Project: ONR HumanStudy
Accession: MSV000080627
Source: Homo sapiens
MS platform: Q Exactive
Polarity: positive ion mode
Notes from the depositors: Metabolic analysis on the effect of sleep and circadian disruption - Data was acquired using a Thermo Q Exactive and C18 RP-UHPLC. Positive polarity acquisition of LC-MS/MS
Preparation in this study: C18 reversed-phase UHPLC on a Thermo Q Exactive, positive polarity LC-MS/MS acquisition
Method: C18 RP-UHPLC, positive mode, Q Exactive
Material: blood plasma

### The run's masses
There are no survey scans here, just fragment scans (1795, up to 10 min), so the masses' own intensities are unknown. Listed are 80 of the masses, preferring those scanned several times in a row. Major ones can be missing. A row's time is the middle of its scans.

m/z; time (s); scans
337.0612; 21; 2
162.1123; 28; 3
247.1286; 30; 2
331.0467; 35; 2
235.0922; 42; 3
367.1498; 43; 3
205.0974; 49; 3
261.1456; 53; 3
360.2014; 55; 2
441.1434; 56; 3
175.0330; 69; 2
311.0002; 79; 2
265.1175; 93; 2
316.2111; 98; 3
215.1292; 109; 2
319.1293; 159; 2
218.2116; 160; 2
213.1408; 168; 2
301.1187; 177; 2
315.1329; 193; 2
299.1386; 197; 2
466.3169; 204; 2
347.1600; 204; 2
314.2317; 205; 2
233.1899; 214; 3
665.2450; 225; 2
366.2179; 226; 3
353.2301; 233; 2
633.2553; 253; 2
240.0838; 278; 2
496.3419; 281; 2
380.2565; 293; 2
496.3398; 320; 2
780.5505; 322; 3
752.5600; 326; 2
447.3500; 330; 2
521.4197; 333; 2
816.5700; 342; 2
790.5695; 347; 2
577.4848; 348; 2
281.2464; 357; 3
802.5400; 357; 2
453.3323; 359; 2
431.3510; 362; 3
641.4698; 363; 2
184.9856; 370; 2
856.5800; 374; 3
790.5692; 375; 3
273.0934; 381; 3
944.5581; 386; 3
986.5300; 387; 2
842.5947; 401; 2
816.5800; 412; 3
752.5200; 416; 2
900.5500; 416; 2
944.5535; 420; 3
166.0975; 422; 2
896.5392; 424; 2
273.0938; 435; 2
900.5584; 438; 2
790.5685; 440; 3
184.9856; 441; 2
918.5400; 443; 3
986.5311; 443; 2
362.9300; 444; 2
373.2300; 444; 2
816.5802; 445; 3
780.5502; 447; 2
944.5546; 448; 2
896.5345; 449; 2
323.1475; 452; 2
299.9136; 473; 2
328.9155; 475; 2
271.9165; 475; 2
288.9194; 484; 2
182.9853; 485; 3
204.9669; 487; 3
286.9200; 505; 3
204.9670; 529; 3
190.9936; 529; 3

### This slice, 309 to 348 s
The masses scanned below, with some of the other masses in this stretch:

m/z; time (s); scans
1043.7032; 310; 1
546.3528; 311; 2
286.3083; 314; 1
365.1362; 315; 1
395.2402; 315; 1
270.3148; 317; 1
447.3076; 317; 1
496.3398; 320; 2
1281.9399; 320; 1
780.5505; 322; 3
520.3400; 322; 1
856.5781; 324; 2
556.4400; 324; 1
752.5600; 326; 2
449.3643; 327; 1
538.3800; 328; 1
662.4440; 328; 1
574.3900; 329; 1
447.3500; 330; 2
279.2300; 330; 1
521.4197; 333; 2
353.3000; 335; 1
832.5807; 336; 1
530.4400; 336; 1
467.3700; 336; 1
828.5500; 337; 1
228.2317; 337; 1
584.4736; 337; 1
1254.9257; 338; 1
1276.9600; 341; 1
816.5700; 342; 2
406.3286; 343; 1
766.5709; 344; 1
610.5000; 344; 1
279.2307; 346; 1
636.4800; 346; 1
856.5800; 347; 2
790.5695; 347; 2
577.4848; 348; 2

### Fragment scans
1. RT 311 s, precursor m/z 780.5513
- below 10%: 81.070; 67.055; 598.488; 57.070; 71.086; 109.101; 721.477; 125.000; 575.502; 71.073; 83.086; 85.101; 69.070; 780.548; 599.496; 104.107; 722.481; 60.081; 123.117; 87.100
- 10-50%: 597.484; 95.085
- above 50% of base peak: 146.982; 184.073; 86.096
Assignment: Best ion formula, uncertain: C44H79NO8P+.
Annotated peaks:
  780.548 C44H79NO8P+ precursor
  721.477 C41H70O8P+
  184.073 C5H15NO4P+
  125.000 C2H6O4P+
  109.101 C8H13+
  95.085 C7H11+
  86.096 C5H12N+
  81.070 C6H9+
  71.086 C5H11+
  67.055 C5H7+
  57.070 C4H9+

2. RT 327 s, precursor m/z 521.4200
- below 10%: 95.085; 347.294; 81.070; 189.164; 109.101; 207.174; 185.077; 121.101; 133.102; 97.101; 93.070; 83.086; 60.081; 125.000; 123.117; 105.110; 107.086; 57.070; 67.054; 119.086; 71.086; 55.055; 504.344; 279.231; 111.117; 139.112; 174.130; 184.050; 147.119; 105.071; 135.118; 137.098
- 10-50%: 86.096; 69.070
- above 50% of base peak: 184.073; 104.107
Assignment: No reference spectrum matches. No formula scored well. Small ions: 133.102 C10H13+, 121.101 C9H13+, 109.101 C8H13+, 104.107 C5H14NO+, 97.101 C7H13+, 95.085 C7H11+, 93.070 C7H9+, 86.096 C5H12N+, 83.086 C6H11+, 81.070 C6H9+, 69.070 C5H9+.

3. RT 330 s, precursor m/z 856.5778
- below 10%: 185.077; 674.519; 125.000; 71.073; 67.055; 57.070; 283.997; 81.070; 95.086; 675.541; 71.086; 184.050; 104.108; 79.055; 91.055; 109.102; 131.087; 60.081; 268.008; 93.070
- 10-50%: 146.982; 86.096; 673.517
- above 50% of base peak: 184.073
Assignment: Best ion formula, uncertain: C48H84NNaO8P+.
Annotated peaks:
  146.982 C2H5NaO4P+
  86.096 C5H12N+
  67.055 C5H7+
  57.070 C4H9+

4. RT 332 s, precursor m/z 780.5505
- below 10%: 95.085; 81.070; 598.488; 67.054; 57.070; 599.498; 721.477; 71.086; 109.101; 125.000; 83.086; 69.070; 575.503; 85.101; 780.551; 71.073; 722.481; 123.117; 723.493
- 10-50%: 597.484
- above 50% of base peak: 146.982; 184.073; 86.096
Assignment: Best ion formula, uncertain: C44H79NO8P+. Class: Glycerophospholipids.
Annotated peaks:
  780.551 C44H79NO8P+ precursor
  721.477 C41H70O8P+
  184.073 C5H15NO4P+
  109.101 C8H13+
  95.085 C7H11+
  86.096 C5H12N+
  81.070 C6H9+
  71.086 C5H11+
  67.054 C5H7+
  57.070 C4H9+

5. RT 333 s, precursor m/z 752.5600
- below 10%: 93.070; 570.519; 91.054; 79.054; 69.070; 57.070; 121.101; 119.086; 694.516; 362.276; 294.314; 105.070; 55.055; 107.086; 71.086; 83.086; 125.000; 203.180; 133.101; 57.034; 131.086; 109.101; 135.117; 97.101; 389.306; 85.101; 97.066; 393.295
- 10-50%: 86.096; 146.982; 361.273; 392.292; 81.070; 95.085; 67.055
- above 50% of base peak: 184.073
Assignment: Composition C43H79NO7P+; not identified further. Class: Glycerophospholipids. A better scan would help confirm this.
Annotated peaks:
  694.516 C40H73NO6P+
  392.292 C20H43NO4P+
  361.273 C23H37O3+
  294.314 C20H40N+
  203.180 C15H23+
  184.073 C5H15NO4P+
  133.101 C10H13+
  131.086 C10H11+
  125.000 C2H6O4P+
  121.101 C9H13+
  119.086 C9H11+
  107.086 C8H11+
  105.070 C8H9+
  95.085 C7H11+
  93.070 C7H9+
  91.054 C7H7+
  86.096 C5H12N+
  83.086 C6H11+
  81.070 C6H9+
  79.054 C6H7+
  71.086 C5H11+
  69.070 C5H9+
  67.055 C5H7+
  57.070 C4H9+
  57.034 C3H5O+
  55.055 C4H7+

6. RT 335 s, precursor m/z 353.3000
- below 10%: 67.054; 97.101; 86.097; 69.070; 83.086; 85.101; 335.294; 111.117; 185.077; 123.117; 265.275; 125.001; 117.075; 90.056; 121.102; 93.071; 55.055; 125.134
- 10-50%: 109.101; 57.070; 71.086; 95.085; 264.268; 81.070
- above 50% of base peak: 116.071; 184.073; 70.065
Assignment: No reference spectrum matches. No formula scored well. Small ions: 116.071 C5H10NO2+, 109.101 C8H13+, 97.101 C7H13+, 95.085 C7H11+, 86.097 C5H12N+, 85.101 C6H13+, 83.086 C6H11+, 81.070 C6H9+, 71.086 C5H11+, 70.065 C4H8N+, 69.070 C5H9+, 67.054 C5H7+, 57.070 C4H9+.

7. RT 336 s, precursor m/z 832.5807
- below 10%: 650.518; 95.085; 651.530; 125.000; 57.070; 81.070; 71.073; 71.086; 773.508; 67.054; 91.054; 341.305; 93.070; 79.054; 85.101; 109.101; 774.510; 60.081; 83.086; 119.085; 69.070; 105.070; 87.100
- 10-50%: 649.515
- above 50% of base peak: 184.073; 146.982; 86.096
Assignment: Best ion formula, uncertain: C46H84NNaO8P+. Class: Glycerophospholipids.
Annotated peaks:
  773.508 C43H75NaO8P+
  146.982 C2H5NaO4P+
  95.085 C7H11+
  86.096 C5H12N+
  81.070 C6H9+
  71.086 C5H11+
  67.054 C5H7+
  57.070 C4H9+

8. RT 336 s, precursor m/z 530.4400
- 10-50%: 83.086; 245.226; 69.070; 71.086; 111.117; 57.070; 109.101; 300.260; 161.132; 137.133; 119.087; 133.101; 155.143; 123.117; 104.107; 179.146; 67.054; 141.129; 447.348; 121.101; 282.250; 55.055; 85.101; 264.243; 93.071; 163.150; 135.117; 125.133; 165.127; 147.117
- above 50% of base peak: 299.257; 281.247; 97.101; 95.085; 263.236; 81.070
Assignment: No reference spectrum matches. Candidate ion formulas, none certain: C30H60NO6+, score 0.66. If C30H60NO6+: peaks explained: 299.257 C18H35O3+, 281.247 C18H33O2+, 263.236 C18H31O+, 245.226 C18H29+, 165.127 C11H17O+, 161.132 C12H17+, 155.143 C10H19O+, 147.117 C11H15+, 137.133 C10H17+, 135.117 C10H15+, 133.101 C10H13+, 125.133 C9H17+, 123.117 C9H15+, 121.101 C9H13+, 111.117 C8H15+, 109.101 C8H13+, 97.101 C7H13+, 95.085 C7H11+, 93.071 C7H9+, 85.101 C6H13+, 83.086 C6H11+, 81.070 C6H9+, 71.086 C5H11+, 69.070 C5H9+, 67.054 C5H7+, 57.070 C4H9+, 55.055 C4H7+.

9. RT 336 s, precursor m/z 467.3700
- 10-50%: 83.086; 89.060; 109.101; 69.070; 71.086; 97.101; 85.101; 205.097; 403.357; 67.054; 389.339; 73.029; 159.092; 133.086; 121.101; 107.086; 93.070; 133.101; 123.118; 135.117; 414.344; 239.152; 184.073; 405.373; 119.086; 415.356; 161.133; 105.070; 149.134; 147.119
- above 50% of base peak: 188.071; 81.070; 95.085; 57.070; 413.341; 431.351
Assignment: Best ion formula, uncertain: C28H51O5+. A better scan would help confirm this.
Annotated peaks:
  431.351 C28H47O3+
  413.341 C28H45O2+
  405.373 C27H49O2+
  403.357 C27H47O2+
  389.339 C26H45O2+
  161.133 C12H17+
  135.117 C10H15+
  133.101 C10H13+
  121.101 C9H13+
  119.086 C9H11+
  109.101 C8H13+
  107.086 C8H11+
  105.070 C8H9+
  97.101 C7H13+
  95.085 C7H11+
  93.070 C7H9+
  85.101 C6H13+
  83.086 C6H11+
  81.070 C6H9+
  73.029 C3H5O2+
  71.086 C5H11+
  69.070 C5H9+
  67.054 C5H7+
  57.070 C4H9+

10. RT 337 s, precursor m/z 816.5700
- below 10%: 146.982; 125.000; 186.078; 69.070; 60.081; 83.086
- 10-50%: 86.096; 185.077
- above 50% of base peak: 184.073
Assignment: Likely the lipid PC 36:3;O2 (C44H82NO10P, [M+H]+).
Annotated peaks:
  184.073 C5H15NO4P+
  125.000 C2H6O4P+
  86.096 C5H12N+

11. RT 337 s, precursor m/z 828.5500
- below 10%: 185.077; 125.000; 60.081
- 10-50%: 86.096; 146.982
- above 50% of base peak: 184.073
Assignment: Likely the lipid PC 40:9 (C48H78NO8P, [M+H]+).
Annotated peaks:
  184.073 C5H15NO4P+
  125.000 C2H6O4P+
  86.096 C5H12N+

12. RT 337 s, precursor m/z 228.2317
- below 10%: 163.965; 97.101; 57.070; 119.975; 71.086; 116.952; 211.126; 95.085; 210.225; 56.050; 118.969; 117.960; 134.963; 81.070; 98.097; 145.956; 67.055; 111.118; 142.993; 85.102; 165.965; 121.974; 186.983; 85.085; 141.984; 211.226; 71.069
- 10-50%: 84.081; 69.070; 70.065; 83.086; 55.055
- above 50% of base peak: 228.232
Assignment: C14H30NO+; most likely C14H29NO as [M+H]+. No structure assigned.
Annotated peaks:
  228.232 C14H30NO+ precursor
  98.097 C6H12N+
  97.101 C7H13+
  95.085 C7H11+
  85.102 C6H13+
  84.081 C5H10N+
  83.086 C6H11+
  81.070 C6H9+
  71.086 C5H11+
  70.065 C4H8N+
  69.070 C5H9+
  67.055 C5H7+
  57.070 C4H9+
  56.050 C3H6N+
  55.055 C4H7+

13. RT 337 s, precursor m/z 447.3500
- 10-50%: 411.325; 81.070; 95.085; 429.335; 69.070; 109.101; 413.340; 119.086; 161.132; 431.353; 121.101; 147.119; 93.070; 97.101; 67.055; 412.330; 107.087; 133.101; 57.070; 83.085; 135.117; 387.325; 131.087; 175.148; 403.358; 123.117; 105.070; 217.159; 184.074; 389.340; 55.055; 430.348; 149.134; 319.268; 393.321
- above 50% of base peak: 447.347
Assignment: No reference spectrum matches. No formula scored well. Small ions: 161.132 C12H17+, 135.117 C10H15+, 133.101 C10H13+, 123.117 C9H15+, 121.101 C9H13+, 119.086 C9H11+, 109.101 C8H13+, 105.070 C8H9+, 97.101 C7H13+, 95.085 C7H11+, 93.070 C7H9+, 83.085 C6H11+, 81.070 C6H9+, 69.070 C5H9+, 67.055 C5H7+, 57.070 C4H9+, 55.055 C4H7+.

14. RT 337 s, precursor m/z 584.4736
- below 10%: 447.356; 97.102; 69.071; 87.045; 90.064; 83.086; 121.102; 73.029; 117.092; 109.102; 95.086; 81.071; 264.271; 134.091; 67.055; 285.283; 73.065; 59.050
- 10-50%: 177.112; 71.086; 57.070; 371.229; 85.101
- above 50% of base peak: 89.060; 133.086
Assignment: [M+NH4]+ of C30H62O9; a weak lead is CCCCCCCCCCCCCCOCCOCCOCCOCCOCCOCCOCCOCCO or something close to it. Class: Organooxygen compounds.
Annotated peaks:
  371.229 C16H35O9+
  177.112 C8H17O4+
  133.086 C6H13O3+
  97.102 C7H13+
  89.060 C4H9O2+
  87.045 C4H7O2+
  85.101 C6H13+
  83.086 C6H11+
  73.029 C3H5O2+
  71.086 C5H11+
  69.071 C5H9+
  57.070 C4H9+

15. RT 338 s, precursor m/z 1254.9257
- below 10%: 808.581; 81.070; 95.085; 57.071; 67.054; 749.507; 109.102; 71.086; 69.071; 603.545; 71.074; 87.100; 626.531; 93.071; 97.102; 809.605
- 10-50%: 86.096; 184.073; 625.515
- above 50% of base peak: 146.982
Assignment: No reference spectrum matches. No formula scored well. Small ions: 95.085 C7H11+, 86.096 C5H12N+, 81.070 C6H9+.

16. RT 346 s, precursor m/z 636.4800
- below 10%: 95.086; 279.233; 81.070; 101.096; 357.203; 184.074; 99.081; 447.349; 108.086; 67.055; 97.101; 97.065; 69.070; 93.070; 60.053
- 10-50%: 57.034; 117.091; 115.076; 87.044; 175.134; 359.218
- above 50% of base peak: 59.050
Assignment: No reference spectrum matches. Candidate ion formulas, none certain: C37H66NO7+, score 0.12. Small ions: 115.076 C6H11O2+, 101.096 C6H13O+, 95.086 C7H11+, 87.044 C4H7O2+, 81.070 C6H9+, 59.050 C3H7O+, 57.034 C3H5O+.

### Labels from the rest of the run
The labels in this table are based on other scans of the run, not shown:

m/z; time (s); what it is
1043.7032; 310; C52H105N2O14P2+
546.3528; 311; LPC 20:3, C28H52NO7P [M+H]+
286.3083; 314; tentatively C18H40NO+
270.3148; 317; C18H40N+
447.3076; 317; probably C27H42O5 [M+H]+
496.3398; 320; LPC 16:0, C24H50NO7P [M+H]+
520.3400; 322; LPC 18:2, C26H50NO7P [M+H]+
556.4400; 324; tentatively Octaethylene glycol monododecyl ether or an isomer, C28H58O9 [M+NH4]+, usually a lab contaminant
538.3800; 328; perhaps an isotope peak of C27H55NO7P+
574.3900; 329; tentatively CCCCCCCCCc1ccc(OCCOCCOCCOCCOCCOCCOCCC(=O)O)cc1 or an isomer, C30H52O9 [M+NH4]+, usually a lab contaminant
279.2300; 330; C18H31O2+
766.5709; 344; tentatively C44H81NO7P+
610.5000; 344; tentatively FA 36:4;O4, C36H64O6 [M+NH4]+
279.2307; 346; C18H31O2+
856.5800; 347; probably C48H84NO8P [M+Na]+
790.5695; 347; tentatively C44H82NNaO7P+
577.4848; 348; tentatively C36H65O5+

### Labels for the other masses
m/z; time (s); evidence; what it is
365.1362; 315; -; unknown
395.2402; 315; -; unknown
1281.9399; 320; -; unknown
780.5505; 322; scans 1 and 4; tentatively C44H79NO8P+
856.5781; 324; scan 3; tentatively C48H84NNaO8P+
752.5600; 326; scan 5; probably C43H79NO7P+
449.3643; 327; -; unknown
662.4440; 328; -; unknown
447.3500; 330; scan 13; unknown
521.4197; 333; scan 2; unknown
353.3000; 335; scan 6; unknown
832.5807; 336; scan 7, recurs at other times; tentatively C46H84NNaO8P+ (perhaps background, or a peak's tail)
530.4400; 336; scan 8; unknown
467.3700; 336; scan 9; tentatively C28H51O5+
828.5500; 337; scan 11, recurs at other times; likely PC 40:9, C48H78NO8P [M+H]+ (perhaps background, or a peak's tail)
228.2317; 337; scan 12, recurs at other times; probably C14H29NO [M+H]+ (perhaps background, or a peak's tail)
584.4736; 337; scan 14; tentatively CCCCCCCCCCCCCCOCCOCCOCCOCCOCCOCCOCCOCCO or an isomer, C30H62O9 [M+NH4]+, usually a lab contaminant
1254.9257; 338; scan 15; unknown
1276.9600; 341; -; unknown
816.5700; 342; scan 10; likely PC 36:3;O2, C44H82NO10P [M+H]+
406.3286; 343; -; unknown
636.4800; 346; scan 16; unknown